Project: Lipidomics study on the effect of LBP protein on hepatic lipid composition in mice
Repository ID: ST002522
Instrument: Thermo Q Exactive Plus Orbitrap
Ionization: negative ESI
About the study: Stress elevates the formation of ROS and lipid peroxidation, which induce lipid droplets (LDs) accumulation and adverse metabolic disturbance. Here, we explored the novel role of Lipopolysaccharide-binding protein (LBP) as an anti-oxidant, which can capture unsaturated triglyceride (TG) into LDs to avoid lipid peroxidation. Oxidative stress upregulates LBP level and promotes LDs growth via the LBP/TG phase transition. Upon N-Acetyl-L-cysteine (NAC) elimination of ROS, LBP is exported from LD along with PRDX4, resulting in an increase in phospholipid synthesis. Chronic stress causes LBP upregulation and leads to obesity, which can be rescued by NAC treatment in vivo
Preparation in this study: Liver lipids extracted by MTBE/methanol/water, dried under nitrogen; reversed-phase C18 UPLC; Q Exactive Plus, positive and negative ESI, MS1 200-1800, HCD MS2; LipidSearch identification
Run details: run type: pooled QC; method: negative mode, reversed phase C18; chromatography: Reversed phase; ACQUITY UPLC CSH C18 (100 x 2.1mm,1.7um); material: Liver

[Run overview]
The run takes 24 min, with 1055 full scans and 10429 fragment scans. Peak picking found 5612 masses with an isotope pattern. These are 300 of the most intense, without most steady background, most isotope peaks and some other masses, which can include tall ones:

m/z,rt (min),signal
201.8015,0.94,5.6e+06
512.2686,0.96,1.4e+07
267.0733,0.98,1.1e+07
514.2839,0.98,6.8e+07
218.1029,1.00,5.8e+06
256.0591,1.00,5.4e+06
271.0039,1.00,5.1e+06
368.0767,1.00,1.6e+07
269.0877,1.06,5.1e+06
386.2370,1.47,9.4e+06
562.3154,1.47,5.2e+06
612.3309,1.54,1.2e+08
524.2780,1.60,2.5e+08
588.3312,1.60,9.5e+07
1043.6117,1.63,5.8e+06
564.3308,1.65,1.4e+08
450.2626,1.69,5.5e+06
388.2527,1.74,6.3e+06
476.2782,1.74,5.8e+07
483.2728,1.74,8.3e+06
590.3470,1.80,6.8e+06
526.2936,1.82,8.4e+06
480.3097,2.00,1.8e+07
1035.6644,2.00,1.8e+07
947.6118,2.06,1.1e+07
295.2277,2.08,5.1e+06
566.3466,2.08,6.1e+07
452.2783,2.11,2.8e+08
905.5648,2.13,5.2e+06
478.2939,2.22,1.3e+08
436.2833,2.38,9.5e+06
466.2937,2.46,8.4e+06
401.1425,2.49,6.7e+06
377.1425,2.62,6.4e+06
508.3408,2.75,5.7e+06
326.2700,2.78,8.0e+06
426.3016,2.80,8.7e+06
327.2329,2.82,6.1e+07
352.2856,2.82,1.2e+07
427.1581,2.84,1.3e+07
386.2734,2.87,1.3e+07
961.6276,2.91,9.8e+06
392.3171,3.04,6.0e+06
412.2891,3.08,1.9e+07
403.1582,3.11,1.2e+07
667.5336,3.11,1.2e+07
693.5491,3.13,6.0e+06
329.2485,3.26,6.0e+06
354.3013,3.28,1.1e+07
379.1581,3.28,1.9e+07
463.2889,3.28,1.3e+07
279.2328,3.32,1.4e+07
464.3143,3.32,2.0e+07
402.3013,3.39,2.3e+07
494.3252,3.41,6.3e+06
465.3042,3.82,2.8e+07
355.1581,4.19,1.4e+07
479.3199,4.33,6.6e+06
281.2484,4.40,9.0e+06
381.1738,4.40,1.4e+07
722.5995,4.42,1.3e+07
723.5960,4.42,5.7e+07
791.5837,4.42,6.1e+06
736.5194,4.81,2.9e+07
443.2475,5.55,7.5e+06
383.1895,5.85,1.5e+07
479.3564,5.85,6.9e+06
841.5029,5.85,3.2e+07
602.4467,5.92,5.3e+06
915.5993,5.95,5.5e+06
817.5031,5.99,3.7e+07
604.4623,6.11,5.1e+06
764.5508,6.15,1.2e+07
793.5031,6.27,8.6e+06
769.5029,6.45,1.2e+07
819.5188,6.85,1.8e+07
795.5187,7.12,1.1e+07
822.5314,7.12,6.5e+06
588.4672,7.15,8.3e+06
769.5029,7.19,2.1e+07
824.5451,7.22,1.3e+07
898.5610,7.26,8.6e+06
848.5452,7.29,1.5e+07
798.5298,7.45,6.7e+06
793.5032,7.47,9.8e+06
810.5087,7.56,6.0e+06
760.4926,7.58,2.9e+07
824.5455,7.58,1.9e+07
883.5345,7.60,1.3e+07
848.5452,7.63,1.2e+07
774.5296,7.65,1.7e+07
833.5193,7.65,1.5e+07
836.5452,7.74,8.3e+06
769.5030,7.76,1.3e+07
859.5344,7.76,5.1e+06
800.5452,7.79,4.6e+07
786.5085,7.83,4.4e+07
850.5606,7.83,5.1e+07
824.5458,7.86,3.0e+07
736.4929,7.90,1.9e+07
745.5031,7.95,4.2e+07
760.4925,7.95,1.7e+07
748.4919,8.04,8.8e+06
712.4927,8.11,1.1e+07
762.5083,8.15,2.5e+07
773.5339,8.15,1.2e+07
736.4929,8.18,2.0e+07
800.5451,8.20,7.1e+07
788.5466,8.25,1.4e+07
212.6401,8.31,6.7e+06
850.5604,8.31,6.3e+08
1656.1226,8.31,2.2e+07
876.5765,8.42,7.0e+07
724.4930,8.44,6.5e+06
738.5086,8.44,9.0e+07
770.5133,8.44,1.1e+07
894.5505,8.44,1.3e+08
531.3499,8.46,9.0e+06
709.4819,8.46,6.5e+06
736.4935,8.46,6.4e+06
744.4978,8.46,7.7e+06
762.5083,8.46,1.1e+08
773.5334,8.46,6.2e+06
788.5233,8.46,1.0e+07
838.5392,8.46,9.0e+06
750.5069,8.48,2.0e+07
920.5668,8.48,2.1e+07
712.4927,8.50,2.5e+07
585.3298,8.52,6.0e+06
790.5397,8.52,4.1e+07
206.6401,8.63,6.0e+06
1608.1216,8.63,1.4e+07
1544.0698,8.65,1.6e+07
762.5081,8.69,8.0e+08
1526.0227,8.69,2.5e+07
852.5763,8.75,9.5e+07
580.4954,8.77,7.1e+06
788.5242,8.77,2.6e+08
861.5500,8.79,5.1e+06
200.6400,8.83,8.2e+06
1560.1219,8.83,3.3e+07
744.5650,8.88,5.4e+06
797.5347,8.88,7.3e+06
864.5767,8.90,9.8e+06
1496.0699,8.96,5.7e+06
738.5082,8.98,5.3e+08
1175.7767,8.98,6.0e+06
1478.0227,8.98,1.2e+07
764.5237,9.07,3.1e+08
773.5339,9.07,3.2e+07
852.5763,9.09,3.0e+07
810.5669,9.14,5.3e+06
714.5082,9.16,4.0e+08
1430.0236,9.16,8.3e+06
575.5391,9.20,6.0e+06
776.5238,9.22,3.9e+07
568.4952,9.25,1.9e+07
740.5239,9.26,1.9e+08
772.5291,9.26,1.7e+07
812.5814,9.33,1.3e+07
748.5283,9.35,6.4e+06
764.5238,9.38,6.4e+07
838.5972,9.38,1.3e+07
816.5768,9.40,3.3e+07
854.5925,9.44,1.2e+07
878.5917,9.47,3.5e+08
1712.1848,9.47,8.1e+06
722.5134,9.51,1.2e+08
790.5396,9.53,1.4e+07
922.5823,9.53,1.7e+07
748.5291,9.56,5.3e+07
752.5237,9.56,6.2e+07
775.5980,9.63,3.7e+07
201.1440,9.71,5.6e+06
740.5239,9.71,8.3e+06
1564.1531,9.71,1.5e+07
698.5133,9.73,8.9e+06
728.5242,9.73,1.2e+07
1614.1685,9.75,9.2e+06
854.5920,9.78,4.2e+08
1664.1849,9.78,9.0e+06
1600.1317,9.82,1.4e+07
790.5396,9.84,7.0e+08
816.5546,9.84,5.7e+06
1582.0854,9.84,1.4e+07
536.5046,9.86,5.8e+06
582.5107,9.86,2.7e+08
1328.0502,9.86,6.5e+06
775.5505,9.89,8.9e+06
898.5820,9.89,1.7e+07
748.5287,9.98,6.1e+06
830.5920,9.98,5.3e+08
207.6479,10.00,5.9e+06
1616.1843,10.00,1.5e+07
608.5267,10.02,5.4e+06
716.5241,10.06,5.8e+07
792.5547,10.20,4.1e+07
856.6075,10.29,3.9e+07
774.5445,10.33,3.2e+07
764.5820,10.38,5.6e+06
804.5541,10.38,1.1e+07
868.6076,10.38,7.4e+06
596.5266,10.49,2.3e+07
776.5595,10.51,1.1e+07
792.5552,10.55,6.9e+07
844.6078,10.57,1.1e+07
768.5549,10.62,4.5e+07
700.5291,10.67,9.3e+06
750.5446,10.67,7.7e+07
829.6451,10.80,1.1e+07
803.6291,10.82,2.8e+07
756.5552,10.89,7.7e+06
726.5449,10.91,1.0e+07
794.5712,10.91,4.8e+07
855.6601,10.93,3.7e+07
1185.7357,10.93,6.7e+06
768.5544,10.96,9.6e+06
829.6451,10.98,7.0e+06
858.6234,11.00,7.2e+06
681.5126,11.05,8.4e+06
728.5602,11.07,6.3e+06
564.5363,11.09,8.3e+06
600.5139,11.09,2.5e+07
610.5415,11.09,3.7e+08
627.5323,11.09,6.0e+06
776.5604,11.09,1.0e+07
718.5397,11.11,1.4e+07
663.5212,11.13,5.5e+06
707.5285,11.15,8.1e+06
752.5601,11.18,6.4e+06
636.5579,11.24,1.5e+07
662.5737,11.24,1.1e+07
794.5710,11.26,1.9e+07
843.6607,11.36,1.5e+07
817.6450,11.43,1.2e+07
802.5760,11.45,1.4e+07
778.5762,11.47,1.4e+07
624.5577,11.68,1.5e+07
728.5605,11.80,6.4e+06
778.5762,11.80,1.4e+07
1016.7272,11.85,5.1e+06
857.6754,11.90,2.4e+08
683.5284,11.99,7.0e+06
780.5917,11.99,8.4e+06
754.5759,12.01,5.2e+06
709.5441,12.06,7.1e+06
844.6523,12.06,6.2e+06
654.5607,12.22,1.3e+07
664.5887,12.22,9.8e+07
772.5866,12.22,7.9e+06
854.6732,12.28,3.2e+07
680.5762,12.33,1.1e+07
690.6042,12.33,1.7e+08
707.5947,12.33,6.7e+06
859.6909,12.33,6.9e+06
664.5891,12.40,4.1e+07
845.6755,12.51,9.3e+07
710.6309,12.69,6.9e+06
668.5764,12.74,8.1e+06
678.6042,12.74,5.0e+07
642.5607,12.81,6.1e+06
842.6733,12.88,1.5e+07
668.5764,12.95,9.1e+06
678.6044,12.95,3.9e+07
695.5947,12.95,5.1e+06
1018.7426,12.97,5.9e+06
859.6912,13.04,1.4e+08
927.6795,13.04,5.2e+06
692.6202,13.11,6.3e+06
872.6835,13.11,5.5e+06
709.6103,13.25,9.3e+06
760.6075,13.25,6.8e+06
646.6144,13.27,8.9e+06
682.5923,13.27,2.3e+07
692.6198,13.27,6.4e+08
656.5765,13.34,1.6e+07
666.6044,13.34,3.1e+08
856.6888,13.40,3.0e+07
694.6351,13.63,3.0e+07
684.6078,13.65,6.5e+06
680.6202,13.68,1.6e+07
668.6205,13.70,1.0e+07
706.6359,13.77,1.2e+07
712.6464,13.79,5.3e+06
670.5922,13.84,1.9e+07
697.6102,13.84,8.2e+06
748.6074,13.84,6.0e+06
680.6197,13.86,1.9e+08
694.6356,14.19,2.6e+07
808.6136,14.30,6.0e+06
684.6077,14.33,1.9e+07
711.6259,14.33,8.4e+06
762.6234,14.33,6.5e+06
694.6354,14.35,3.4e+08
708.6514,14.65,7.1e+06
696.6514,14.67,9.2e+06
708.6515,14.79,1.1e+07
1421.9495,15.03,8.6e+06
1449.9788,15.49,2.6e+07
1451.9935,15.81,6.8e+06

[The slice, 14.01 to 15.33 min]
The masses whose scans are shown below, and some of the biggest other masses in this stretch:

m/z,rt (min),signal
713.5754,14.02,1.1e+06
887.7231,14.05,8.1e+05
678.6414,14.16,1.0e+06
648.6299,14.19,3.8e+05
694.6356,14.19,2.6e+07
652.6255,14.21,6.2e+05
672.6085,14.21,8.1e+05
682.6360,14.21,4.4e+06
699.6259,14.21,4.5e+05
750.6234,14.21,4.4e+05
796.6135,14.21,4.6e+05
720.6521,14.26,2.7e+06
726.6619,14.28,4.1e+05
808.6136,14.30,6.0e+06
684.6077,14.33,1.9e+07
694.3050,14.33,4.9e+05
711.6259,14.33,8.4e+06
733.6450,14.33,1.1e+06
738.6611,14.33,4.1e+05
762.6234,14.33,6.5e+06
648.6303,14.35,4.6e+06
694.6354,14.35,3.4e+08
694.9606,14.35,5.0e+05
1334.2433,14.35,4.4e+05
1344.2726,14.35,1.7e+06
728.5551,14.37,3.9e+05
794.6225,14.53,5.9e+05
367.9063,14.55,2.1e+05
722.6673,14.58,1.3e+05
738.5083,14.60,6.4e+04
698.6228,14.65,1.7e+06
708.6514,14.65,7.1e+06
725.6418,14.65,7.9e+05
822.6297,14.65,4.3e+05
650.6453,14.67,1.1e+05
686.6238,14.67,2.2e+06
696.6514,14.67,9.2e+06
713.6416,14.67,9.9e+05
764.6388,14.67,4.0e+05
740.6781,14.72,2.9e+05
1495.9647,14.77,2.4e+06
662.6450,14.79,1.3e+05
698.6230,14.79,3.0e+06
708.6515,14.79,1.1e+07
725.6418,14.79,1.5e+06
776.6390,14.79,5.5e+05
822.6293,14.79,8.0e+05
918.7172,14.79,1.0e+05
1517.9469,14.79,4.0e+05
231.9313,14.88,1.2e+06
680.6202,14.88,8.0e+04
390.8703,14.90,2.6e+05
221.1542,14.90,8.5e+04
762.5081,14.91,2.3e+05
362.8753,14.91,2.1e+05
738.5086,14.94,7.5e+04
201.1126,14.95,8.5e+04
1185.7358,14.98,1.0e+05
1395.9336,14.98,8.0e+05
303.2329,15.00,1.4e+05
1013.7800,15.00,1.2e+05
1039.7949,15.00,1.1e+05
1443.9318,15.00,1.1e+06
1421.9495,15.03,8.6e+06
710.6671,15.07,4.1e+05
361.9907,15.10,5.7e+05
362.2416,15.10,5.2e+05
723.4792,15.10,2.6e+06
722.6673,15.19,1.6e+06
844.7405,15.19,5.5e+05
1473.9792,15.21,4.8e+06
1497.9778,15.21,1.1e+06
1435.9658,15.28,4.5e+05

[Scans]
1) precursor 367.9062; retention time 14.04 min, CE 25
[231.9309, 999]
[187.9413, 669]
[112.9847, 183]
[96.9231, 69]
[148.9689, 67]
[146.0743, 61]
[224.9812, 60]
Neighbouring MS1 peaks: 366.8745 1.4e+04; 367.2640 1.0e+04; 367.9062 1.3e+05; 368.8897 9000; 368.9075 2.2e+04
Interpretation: Reads as inorganic or metal-containing ion. (p = 0.80)

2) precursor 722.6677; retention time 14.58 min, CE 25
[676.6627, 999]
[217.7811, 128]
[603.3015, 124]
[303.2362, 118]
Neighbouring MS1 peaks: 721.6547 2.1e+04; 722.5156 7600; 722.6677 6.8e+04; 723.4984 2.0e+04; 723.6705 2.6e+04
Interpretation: Composition C45H88NO5-; not identified further. (p = 0.97). Class: Sphingolipids.
Peak assignments:
- 676.6627: C44H86NO3-

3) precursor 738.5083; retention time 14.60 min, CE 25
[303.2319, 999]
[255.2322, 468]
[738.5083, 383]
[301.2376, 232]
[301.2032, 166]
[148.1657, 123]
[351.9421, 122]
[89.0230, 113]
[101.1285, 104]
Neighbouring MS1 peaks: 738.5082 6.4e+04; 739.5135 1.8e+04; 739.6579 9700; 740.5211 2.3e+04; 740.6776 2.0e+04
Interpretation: C41H73NO8P-; most likely C41H74NO8P as [M-H]-. No structure assigned. (p = 0.95). Class: Glycerophospholipids.
Peak assignments:
- 255.2322: C16H31O2-
- 301.2376: C17H33O4-
- 303.2319: C20H31O2-
- 738.5083: C41H73NO8P- precursor

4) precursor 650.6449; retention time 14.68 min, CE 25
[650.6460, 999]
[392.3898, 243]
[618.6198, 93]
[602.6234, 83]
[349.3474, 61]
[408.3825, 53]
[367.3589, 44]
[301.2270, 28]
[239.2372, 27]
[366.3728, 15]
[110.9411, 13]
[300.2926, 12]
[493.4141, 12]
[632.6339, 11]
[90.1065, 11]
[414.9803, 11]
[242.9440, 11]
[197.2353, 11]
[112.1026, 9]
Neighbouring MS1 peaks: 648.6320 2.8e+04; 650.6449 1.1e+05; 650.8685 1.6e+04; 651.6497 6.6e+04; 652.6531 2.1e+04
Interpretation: Composition C42H84NO3-; not identified further. (p = 1.00). Class: Sphingolipids.
Peak assignments:
- 239.2372: C16H31O-
- 349.3474: C24H45O-
- 366.3728: C24H48NO-
- 367.3589: C24H47O2-
- 392.3898: C26H50NO-
- 602.6234: C41H80NO-
- 618.6198: C41H80NO2-
- 632.6339: C42H82NO2-
- 650.6460: C42H84NO3- precursor

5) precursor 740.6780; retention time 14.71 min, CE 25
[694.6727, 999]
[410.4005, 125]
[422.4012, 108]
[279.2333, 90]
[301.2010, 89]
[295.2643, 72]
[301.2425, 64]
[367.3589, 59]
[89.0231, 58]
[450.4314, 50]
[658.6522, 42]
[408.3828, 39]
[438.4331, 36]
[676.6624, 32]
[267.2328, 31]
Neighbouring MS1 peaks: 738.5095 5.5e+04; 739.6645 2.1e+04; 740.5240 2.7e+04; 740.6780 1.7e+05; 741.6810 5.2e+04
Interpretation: Composition C45H90NO6-; not identified further. (p = 1.00). Class: Sphingolipids.
Peak assignments:
- 279.2333: C18H31O2-
- 295.2643: C19H35O2-
- 301.2010: C16H29O5-
- 367.3589: C24H47O2-
- 410.4005: C26H52NO2-
- 422.4012: C27H52NO2-
- 450.4314: C29H56NO2-
- 658.6522: C44H84NO2-
- 694.6727: C44H88NO4-

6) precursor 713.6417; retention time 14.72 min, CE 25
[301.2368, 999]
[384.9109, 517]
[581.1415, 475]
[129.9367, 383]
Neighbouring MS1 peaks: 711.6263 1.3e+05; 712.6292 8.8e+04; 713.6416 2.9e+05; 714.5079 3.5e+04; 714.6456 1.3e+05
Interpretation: Comes out with scan 4, and together they fit one molecule, C42H85NO3, as [M-H]- there and [M+NO3]- here. So this ion is probably C42H85N2O6-.

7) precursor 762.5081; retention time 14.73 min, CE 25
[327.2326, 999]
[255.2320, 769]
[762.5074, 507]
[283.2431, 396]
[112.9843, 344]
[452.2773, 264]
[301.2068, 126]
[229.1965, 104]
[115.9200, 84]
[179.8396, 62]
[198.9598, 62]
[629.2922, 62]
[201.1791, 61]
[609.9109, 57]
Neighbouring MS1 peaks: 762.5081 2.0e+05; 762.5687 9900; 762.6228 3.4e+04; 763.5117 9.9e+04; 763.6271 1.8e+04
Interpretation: C43H73NO8P-; most likely C43H74NO8P as [M-H]-. No structure assigned. (p = 0.97). Class: Glycerophospholipids.
Peak assignments:
- 229.1965: C17H25-
- 255.2320: C16H31O2-
- 283.2431: C21H31-
- 327.2326: C22H31O2-
- 452.2773: C21H43NO7P-
- 762.5074: C43H73NO8P- precursor

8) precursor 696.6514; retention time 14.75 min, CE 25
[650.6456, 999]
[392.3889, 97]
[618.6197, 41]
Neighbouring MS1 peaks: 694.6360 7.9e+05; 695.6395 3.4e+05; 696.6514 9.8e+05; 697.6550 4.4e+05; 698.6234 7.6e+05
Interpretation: Elutes with scan 4, and the two masses fit one molecule, C42H85NO3, as [M-H]- there and [M+HCOO]- here. So this ion is probably C43H86NO5-.
Peak assignments:
- 392.3889: C26H50NO-
- 618.6197: C41H80NO2-
- 650.6456: C42H84NO3-

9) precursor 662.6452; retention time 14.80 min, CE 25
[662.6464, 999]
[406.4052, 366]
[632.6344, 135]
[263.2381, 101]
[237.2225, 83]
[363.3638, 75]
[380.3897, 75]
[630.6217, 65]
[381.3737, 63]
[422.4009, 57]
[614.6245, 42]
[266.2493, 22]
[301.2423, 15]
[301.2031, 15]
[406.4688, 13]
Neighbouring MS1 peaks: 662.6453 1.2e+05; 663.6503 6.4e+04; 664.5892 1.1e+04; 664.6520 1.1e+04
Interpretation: Composition C43H84NO3-; not identified further. (p = 1.00). Class: Sphingolipids.
Peak assignments:
- 237.2225: C16H29O-
- 263.2381: C18H31O-
- 266.2493: C17H32NO-
- 363.3638: C25H47O-
- 380.3897: C25H50NO-
- 381.3737: C25H49O2-
- 406.4052: C27H52NO-
- 422.4009: C27H52NO2-
- 614.6245: C42H80NO-
- 632.6344: C42H82NO2-
- 662.6464: C43H84NO3- precursor

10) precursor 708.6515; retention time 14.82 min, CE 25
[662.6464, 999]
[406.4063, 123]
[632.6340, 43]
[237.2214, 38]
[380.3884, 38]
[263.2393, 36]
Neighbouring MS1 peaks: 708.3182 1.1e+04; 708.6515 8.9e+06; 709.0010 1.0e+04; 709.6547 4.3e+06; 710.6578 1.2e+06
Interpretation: Comes out with scan 9, and the two masses fit one molecule, C43H85NO3, as [M-H]- there and [M+HCOO]- here. The ion is then C44H86NO5-.
Peak assignments:
- 632.6340: C42H82NO2-
- 662.6464: C43H84NO3-

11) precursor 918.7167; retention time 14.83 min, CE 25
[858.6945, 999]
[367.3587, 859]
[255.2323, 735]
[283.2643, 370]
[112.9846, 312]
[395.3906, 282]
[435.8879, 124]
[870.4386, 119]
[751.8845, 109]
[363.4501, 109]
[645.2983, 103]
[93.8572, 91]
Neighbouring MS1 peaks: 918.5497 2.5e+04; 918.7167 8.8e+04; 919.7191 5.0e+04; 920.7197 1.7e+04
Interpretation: phosphatidylcholine; PC 42:0; C50H100NO8P; [M+HCOO]-.
Peak assignments:
- 255.2323: C16H31O2-
- 283.2643: C18H35O2-
- 367.3587: C24H47O2-
- 858.6945: C49H97NO8P-

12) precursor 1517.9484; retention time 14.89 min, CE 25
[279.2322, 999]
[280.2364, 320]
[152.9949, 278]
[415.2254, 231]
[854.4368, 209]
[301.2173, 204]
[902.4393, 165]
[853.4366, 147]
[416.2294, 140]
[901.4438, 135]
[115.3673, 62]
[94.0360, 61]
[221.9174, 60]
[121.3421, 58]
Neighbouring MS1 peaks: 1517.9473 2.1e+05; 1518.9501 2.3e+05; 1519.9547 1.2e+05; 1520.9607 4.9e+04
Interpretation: Probably CL 76:12, C85H142O17P2, as [M+Na-2H]-. Another ion of the same compound would help confirm this. (p = 0.71).
Peak assignments:
- 279.2322: C18H31O2-
- 301.2173: C20H29O2-

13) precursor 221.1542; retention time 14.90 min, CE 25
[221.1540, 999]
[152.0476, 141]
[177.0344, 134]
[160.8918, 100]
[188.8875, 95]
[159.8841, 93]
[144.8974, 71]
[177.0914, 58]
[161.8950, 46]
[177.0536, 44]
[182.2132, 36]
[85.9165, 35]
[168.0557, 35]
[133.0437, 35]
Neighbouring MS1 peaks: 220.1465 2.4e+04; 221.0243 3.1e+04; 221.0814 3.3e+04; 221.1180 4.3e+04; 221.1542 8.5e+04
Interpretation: Composition C14H21O2-; not identified further. May be an in-source fragment. The spectrum may be mixed.

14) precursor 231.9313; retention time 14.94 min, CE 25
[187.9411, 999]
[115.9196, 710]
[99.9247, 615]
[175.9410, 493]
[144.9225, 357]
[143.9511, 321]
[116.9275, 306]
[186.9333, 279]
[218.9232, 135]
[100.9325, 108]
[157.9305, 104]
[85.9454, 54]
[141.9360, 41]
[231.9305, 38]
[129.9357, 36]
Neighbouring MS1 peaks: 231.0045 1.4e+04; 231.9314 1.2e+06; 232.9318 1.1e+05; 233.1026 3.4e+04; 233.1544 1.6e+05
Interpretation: Reads as inorganic or metal-containing ion. (p = 0.80)

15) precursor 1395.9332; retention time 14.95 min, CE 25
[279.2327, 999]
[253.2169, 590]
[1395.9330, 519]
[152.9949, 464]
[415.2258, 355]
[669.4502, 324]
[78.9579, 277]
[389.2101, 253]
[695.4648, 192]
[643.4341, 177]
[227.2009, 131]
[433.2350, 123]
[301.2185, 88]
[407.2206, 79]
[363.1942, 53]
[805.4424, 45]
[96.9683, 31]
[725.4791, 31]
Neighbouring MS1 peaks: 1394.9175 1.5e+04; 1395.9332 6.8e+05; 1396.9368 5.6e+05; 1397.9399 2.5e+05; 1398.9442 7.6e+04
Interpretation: Best ion formula, uncertain: C77H137O17P2-. (p = 0.53).
Peak assignments:
- 152.9949: C3H6O5P-
- 227.2009: C14H27O2-
- 253.2169: C16H29O2-
- 279.2327: C18H31O2-
- 363.1942: C17H32O6P-
- 389.2101: C19H34O6P-
- 407.2206: C19H36O7P-
- 415.2258: C21H36O6P-
- 433.2350: C21H38O7P-
- 1395.9330: C77H137O17P2- precursor

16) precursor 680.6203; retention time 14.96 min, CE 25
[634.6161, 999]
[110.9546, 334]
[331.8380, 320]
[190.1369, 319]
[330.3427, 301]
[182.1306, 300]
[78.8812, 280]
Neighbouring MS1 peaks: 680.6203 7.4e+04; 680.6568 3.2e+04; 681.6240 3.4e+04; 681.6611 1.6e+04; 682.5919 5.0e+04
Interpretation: Composition C42H82NO5-; not identified further.

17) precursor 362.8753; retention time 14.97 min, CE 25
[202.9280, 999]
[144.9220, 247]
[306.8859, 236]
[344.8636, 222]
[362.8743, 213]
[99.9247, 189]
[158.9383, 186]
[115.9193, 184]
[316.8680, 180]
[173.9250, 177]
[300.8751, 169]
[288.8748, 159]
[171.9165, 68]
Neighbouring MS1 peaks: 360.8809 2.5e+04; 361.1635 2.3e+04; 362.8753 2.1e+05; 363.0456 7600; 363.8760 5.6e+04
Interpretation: Reads as inorganic or metal-containing ion. (p = 0.80)

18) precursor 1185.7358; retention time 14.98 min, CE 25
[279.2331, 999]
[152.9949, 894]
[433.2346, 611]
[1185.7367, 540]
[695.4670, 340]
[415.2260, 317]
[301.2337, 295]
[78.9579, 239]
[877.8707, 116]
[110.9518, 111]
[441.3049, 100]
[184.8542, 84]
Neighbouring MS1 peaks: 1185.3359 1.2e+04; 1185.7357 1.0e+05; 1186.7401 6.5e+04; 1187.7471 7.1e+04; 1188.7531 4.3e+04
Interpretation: C63H111O16P2-; most likely C63H112O16P2 as [M-H]-. No structure assigned. (p = 0.73). Class: Glycerophospholipids.
Peak assignments:
- 152.9949: C3H6O5P-
- 279.2331: C18H31O2-
- 415.2260: C21H36O6P-
- 433.2346: C21H38O7P-
- 695.4670: C39H68O8P-
- 1185.7367: C63H111O16P2- precursor
Candidates for C63H112O16P2 [M-H]-, with the chance of each:
- 43% CCCCCC=CCC=CCCCCCCCC(=O)OCC(O)COP(=O)(O)OCC(O)COP(=O)(O)OCC(COC(=O)CCCCCCCC=CCC=CCCCCC)OC(=O)CCCCCCCC=CCC=CCCCCC
- 15% 1,2,2'-trilinoleoyl-,1'-monolysocardiolipin, CCCCCC=CCC=CCCCCCCCC(=O)OCC(COP(=O)(O)OCC(O)COP(=O)(O)OCC(CO)OC(=O)CCCCCCCC=CCC=CCCCCC)OC(=O)CCCCCCCC=CCC=CCCCCC
- 42% not listed

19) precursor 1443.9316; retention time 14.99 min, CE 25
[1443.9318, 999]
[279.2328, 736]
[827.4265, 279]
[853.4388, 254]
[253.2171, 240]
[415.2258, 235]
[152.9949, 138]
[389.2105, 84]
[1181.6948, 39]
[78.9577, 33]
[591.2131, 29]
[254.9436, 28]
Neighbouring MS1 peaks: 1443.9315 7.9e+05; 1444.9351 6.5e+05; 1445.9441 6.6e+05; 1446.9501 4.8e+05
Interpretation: Best ion formula, uncertain: C79H138NaO17P2-. (p = 0.79). Class: Glycerophospholipids. Another ion of the same compound would help confirm this.
Peak assignments:
- 253.2171: C16H29O2-
- 279.2328: C18H31O2-
- 1443.9318: C79H138NaO17P2- precursor

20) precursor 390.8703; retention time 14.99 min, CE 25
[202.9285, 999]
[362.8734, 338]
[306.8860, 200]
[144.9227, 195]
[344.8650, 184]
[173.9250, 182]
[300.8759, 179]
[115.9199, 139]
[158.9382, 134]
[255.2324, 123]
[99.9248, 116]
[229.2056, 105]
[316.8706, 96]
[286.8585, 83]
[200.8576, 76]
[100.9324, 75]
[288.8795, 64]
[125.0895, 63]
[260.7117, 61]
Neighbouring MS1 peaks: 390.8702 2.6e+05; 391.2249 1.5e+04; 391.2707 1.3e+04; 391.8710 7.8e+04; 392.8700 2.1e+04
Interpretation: Reads as inorganic or metal-containing ion. (p = 0.80)

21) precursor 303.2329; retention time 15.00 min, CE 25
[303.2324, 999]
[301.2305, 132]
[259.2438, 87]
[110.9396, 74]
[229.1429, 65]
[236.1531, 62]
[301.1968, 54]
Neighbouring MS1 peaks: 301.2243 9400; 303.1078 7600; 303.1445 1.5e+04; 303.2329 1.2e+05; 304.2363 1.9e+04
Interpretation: Best ion formula, uncertain: C20H31O2-. A better scan would help confirm this.

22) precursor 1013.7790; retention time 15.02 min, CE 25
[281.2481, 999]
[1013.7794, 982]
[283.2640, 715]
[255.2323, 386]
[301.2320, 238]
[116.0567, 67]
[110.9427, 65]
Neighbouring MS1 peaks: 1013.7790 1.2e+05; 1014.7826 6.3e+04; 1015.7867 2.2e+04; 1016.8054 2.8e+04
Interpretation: C58H110O11P-; most likely C58H111O11P as [M-H]-. No structure assigned. (p = 0.87). Class: Glycerophospholipids.
Peak assignments:
- 255.2323: C16H31O2-
- 281.2481: C18H33O2-
- 283.2640: C18H35O2-
- 1013.7794: C58H110O11P- precursor
Candidates for C58H111O11P [M-H]-, with the chance of each:
- 18% CCCCCCCCC=CCCCCCCCC(=O)OC(COC(=O)CCCCCCCCCCCCCCC)COP(=O)(O)OCC(CO)OC(=O)CCCCCCCCCCCCCCCCC
- 17% CCCCCCCCC=CCCCCCCCC(=O)OC(COC(=O)CCCCCCCCCCCCCCCCC)COP(=O)(O)OCC(CO)OC(=O)CCCCCCCCCCCCCCC
- 65% not listed

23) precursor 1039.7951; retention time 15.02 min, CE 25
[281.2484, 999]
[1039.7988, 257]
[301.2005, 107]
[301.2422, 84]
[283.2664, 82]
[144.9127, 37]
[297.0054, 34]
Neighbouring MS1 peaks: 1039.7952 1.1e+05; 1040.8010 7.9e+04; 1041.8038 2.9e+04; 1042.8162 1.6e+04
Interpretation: Best ion formula, uncertain: C60H112O11P-. (p = 0.59).
Peak assignments:
- 281.2484: C18H33O2-
- 1039.7988: C60H112O11P- precursor
Candidates for C60H113O11P [M-H]-, with the chance of each:
- 17% CCCCCCCCC=CCCCCCCCC(=O)OC(CO)COP(=O)(O)OCC(COC(=O)CCCCCCCCCCCCCCCCC)OC(=O)CCCCCCCC=CCCCCCCCC
- 7% CCCCCCCCC=CCCCCCCCC(=O)OCC(COP(=O)(O)OCC(CO)OC(=O)CCCCCCCCCCCCCCCCC)OC(=O)CCCCCCCC=CCCCCCCCC
- 3% CCCCCCCCC=CCCCCCCCCCCCC(=O)OC(COC(=O)CCCCCCCC=CCCCCCCCC)COP(=O)(O)OCC(CO)OC(=O)CCCCCCCCCCCCC
- 3% CCCCC=CCCCCCCCC(=O)OC(CO)COP(=O)(O)OCC(COC(=O)CCCCCCCC=CCCCCCCCC)OC(=O)CCCCCCCCCCCCCCCCCCCCC
- 3% CCCCC=CCCCCCCCC(=O)OCC(COP(=O)(O)OCC(CO)OC(=O)CCCCCCCC=CCCCCCCCC)OC(=O)CCCCCCCCCCCCCCCCCCCCC
- 67% not listed

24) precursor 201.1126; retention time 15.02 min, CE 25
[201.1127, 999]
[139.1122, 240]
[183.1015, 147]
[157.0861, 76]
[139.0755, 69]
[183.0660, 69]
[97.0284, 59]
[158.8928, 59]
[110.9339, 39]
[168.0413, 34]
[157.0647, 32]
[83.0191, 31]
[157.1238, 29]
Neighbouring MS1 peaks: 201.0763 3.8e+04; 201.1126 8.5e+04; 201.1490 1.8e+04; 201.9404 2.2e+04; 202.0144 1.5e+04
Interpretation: Precursor loses H2O to 183.1015. Formula: undetermined. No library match.

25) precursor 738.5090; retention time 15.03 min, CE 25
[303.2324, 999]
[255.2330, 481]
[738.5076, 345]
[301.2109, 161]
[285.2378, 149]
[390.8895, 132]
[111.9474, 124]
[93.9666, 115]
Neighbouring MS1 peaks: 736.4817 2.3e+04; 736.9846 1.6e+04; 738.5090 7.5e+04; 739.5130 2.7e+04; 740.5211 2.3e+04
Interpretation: C41H73NO8P-; most likely C41H74NO8P as [M-H]-. No structure assigned. (p = 0.93). Class: Glycerophospholipids. A better scan would help confirm this.
Peak assignments:
- 255.2330: C16H31O2-
- 303.2324: C20H31O2-
- 738.5076: C41H73NO8P- precursor

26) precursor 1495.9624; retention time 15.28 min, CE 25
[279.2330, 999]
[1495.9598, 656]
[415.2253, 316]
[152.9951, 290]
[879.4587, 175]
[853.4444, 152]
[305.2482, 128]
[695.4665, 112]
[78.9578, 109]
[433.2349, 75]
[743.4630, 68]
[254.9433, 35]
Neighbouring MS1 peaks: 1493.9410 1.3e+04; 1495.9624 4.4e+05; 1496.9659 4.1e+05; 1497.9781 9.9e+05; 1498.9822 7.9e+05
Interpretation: This mass peaks at the same time as that of scan 12, and together they fit one molecule, C85H142O17P2, as [M+Na-2H]- there and [M-H]- here. The ion is then C85H141O17P2-.
Peak assignments:
- 152.9951: C3H6O5P-
- 279.2330: C18H31O2-
- 305.2482: C20H33O2-
- 415.2253: C21H36O6P-
- 433.2349: C21H38O7P-
- 1495.9598: C85H141O17P2- precursor

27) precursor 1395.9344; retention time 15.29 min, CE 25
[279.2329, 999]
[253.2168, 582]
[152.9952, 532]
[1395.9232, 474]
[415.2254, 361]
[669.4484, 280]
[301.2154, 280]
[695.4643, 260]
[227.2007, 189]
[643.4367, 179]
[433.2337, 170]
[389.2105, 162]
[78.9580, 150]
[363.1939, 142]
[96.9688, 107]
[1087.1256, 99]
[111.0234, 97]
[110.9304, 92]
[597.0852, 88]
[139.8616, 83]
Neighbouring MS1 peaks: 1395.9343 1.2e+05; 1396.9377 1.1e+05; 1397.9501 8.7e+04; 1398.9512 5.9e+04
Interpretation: Best ion formula, uncertain: C77H137O17P2-. (p = 0.53).
Peak assignments:
- 96.9688: H2O4P-
- 152.9952: C3H6O5P-
- 227.2007: C14H27O2-
- 253.2168: C16H29O2-
- 279.2329: C18H31O2-
- 363.1939: C17H32O6P-
- 389.2105: C19H34O6P-
- 415.2254: C21H36O6P-
- 1395.9232: C77H137O17P2- precursor

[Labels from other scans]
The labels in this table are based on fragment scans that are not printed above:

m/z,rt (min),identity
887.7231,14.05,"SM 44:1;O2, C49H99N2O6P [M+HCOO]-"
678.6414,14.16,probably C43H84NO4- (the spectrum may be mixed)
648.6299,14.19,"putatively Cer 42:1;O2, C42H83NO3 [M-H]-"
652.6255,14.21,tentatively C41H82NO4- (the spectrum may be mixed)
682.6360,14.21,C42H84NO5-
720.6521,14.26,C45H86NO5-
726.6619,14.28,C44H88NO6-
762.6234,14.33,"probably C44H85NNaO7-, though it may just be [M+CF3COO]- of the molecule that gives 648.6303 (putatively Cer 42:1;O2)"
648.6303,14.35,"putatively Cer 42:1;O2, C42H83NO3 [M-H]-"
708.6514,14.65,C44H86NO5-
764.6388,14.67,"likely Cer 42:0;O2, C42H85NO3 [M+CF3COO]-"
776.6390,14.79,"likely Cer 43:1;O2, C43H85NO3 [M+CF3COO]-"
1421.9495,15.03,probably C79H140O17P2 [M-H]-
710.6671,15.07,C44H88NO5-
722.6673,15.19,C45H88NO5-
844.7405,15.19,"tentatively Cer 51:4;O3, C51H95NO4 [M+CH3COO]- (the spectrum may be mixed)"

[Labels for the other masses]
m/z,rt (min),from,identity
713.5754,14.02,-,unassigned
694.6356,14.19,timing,probably [M+HCOO]- of the molecule that gives 648.6299 (putatively Cer 42:1;O2)
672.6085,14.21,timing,probably [M+Cl]- of the molecule that gives 682.6360 (C41H83NO3)
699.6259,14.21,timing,probably [M+NO3]- of the molecule that gives 682.6360 (C41H83NO3)
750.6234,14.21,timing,probably [M+HCOO+HCOONa]- of the molecule that gives 682.6360 (C41H83NO3)
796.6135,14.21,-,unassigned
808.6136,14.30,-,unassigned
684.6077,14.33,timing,probably [M+Cl]- of the molecule that gives 648.6303 (putatively Cer 42:1;O2)
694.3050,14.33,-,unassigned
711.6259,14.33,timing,probably [M+NO3]- of the molecule that gives 648.6303 (putatively Cer 42:1;O2)
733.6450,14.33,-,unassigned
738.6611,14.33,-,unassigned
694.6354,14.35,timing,probably [M+HCOO]- of the molecule that gives 648.6303 (putatively Cer 42:1;O2)
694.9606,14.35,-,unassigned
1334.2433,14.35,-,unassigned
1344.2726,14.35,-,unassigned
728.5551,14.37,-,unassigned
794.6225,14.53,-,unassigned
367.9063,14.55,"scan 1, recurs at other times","probably an inorganic or metal-containing ion (perhaps background, or a peak's tail)"
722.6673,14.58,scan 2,C45H88NO5-
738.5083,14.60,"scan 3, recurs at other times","probably C41H74NO8P [M-H]- (perhaps background, or a peak's tail)"
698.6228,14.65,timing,probably [M+Cl]- of the molecule that gives 708.6514 (C43H85NO3)
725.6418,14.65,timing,probably [M+NO3]- of the molecule that gives 708.6514 (C43H85NO3)
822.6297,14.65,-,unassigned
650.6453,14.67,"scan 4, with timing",probably [M-H]- of the molecule that gives 764.6388 (likely Cer 42:0;O2)
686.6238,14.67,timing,probably [M+Cl]- of the molecule that gives 764.6388 (likely Cer 42:0;O2)
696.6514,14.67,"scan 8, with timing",probably [M+HCOO]- of the molecule that gives 764.6388 (likely Cer 42:0;O2)
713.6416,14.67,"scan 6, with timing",probably [M+NO3]- of the molecule that gives 764.6388 (likely Cer 42:0;O2)
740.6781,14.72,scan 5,C45H90NO6-
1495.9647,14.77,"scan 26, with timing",probably [M-H]- of the molecule that gives 1517.9469 (likely CL 76:12)
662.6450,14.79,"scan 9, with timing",probably [M-H]- of the molecule that gives 776.6390 (likely Cer 43:1;O2)
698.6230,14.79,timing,probably [M+Cl]- of the molecule that gives 776.6390 (likely Cer 43:1;O2)
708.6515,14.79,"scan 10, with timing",probably [M+HCOO]- of the molecule that gives 776.6390 (likely Cer 43:1;O2)
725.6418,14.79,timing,probably [M+NO3]- of the molecule that gives 776.6390 (likely Cer 43:1;O2)
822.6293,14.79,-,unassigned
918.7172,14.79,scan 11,"PC 42:0, C50H100NO8P [M+HCOO]-"
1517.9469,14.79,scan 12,"likely CL 76:12, C85H142O17P2 [M+Na-2H]-"
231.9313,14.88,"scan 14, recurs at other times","probably an inorganic or metal-containing ion (perhaps background, or a peak's tail)"
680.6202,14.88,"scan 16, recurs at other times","probably C42H82NO5- (perhaps background, or a peak's tail)"
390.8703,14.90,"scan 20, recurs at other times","probably an inorganic or metal-containing ion (perhaps background, or a peak's tail)"
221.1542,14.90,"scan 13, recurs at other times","probably C14H21O2- (the spectrum may be mixed) (perhaps background, or a peak's tail)"
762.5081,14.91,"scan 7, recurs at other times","probably C43H74NO8P [M-H]- (perhaps background, or a peak's tail)"
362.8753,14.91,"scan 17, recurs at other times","probably an inorganic or metal-containing ion (perhaps background, or a peak's tail)"
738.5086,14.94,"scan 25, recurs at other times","probably C41H74NO8P [M-H]- (perhaps background, or a peak's tail)"
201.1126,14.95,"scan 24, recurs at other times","unassigned (perhaps background, or a peak's tail)"
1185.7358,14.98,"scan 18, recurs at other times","probably C63H112O16P2 [M-H]- (perhaps background, or a peak's tail)"
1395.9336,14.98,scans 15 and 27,tentatively C77H137O17P2-
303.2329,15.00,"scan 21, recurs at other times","tentatively C20H31O2- (perhaps background, or a peak's tail)"
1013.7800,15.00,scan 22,probably C58H111O11P [M-H]-
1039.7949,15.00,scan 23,tentatively C60H112O11P-
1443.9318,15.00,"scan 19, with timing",probably [M+Na-2H]- of the molecule that gives 1421.9495 (C79H140O17P2)
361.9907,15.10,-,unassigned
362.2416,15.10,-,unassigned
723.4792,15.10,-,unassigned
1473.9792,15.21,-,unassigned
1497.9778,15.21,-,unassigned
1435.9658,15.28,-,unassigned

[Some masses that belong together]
- At 14.19 min, 2 masses probably come from one molecule, putatively Cer 42:1;O2 (C42H83NO3): 648.6299 [M-H]- and 694.6356 [M+HCOO]-.
- At 14.21 min, 4 masses probably come from one molecule, C41H83NO3: 682.6360 [M+HCOO]-, 672.6085 [M+Cl]-, 699.6259 [M+NO3]- and 750.6234 [M+HCOO+HCOONa]-.
- At 14.35 min, 4 masses probably come from one molecule, putatively Cer 42:1;O2 (C42H83NO3): 648.6303 [M-H]-, 694.6354 [M+HCOO]-, 684.6077 [M+Cl]- and 711.6259 [M+NO3]-.
- At 14.65 min, 3 masses probably come from one molecule, C43H85NO3: 708.6514 [M+HCOO]-, 698.6228 [M+Cl]- and 725.6418 [M+NO3]-.
- At 14.67 min, 5 masses probably come from one molecule, likely Cer 42:0;O2 (C42H85NO3): 764.6388 [M+CF3COO]-, 650.6453 [M-H]-, 696.6514 [M+HCOO]-, 686.6238 [M+Cl]- and 713.6416 [M+NO3]-.
- At 14.79 min, 2 masses probably come from one molecule, likely CL 76:12 (C85H142O17P2): 1517.9469 [M+Na-2H]- and 1495.9647 [M-H]-.
- At 14.79 min, 5 masses probably come from one molecule, likely Cer 43:1;O2 (C43H85NO3): 776.6390 [M+CF3COO]-, 662.6450 [M-H]-, 708.6515 [M+HCOO]-, 698.6230 [M+Cl]- and 725.6418 [M+NO3]-.
- At 15.03 min, 2 masses probably come from one molecule, C79H140O17P2: 1421.9495 [M-H]- and 1443.9318 [M+Na-2H]-.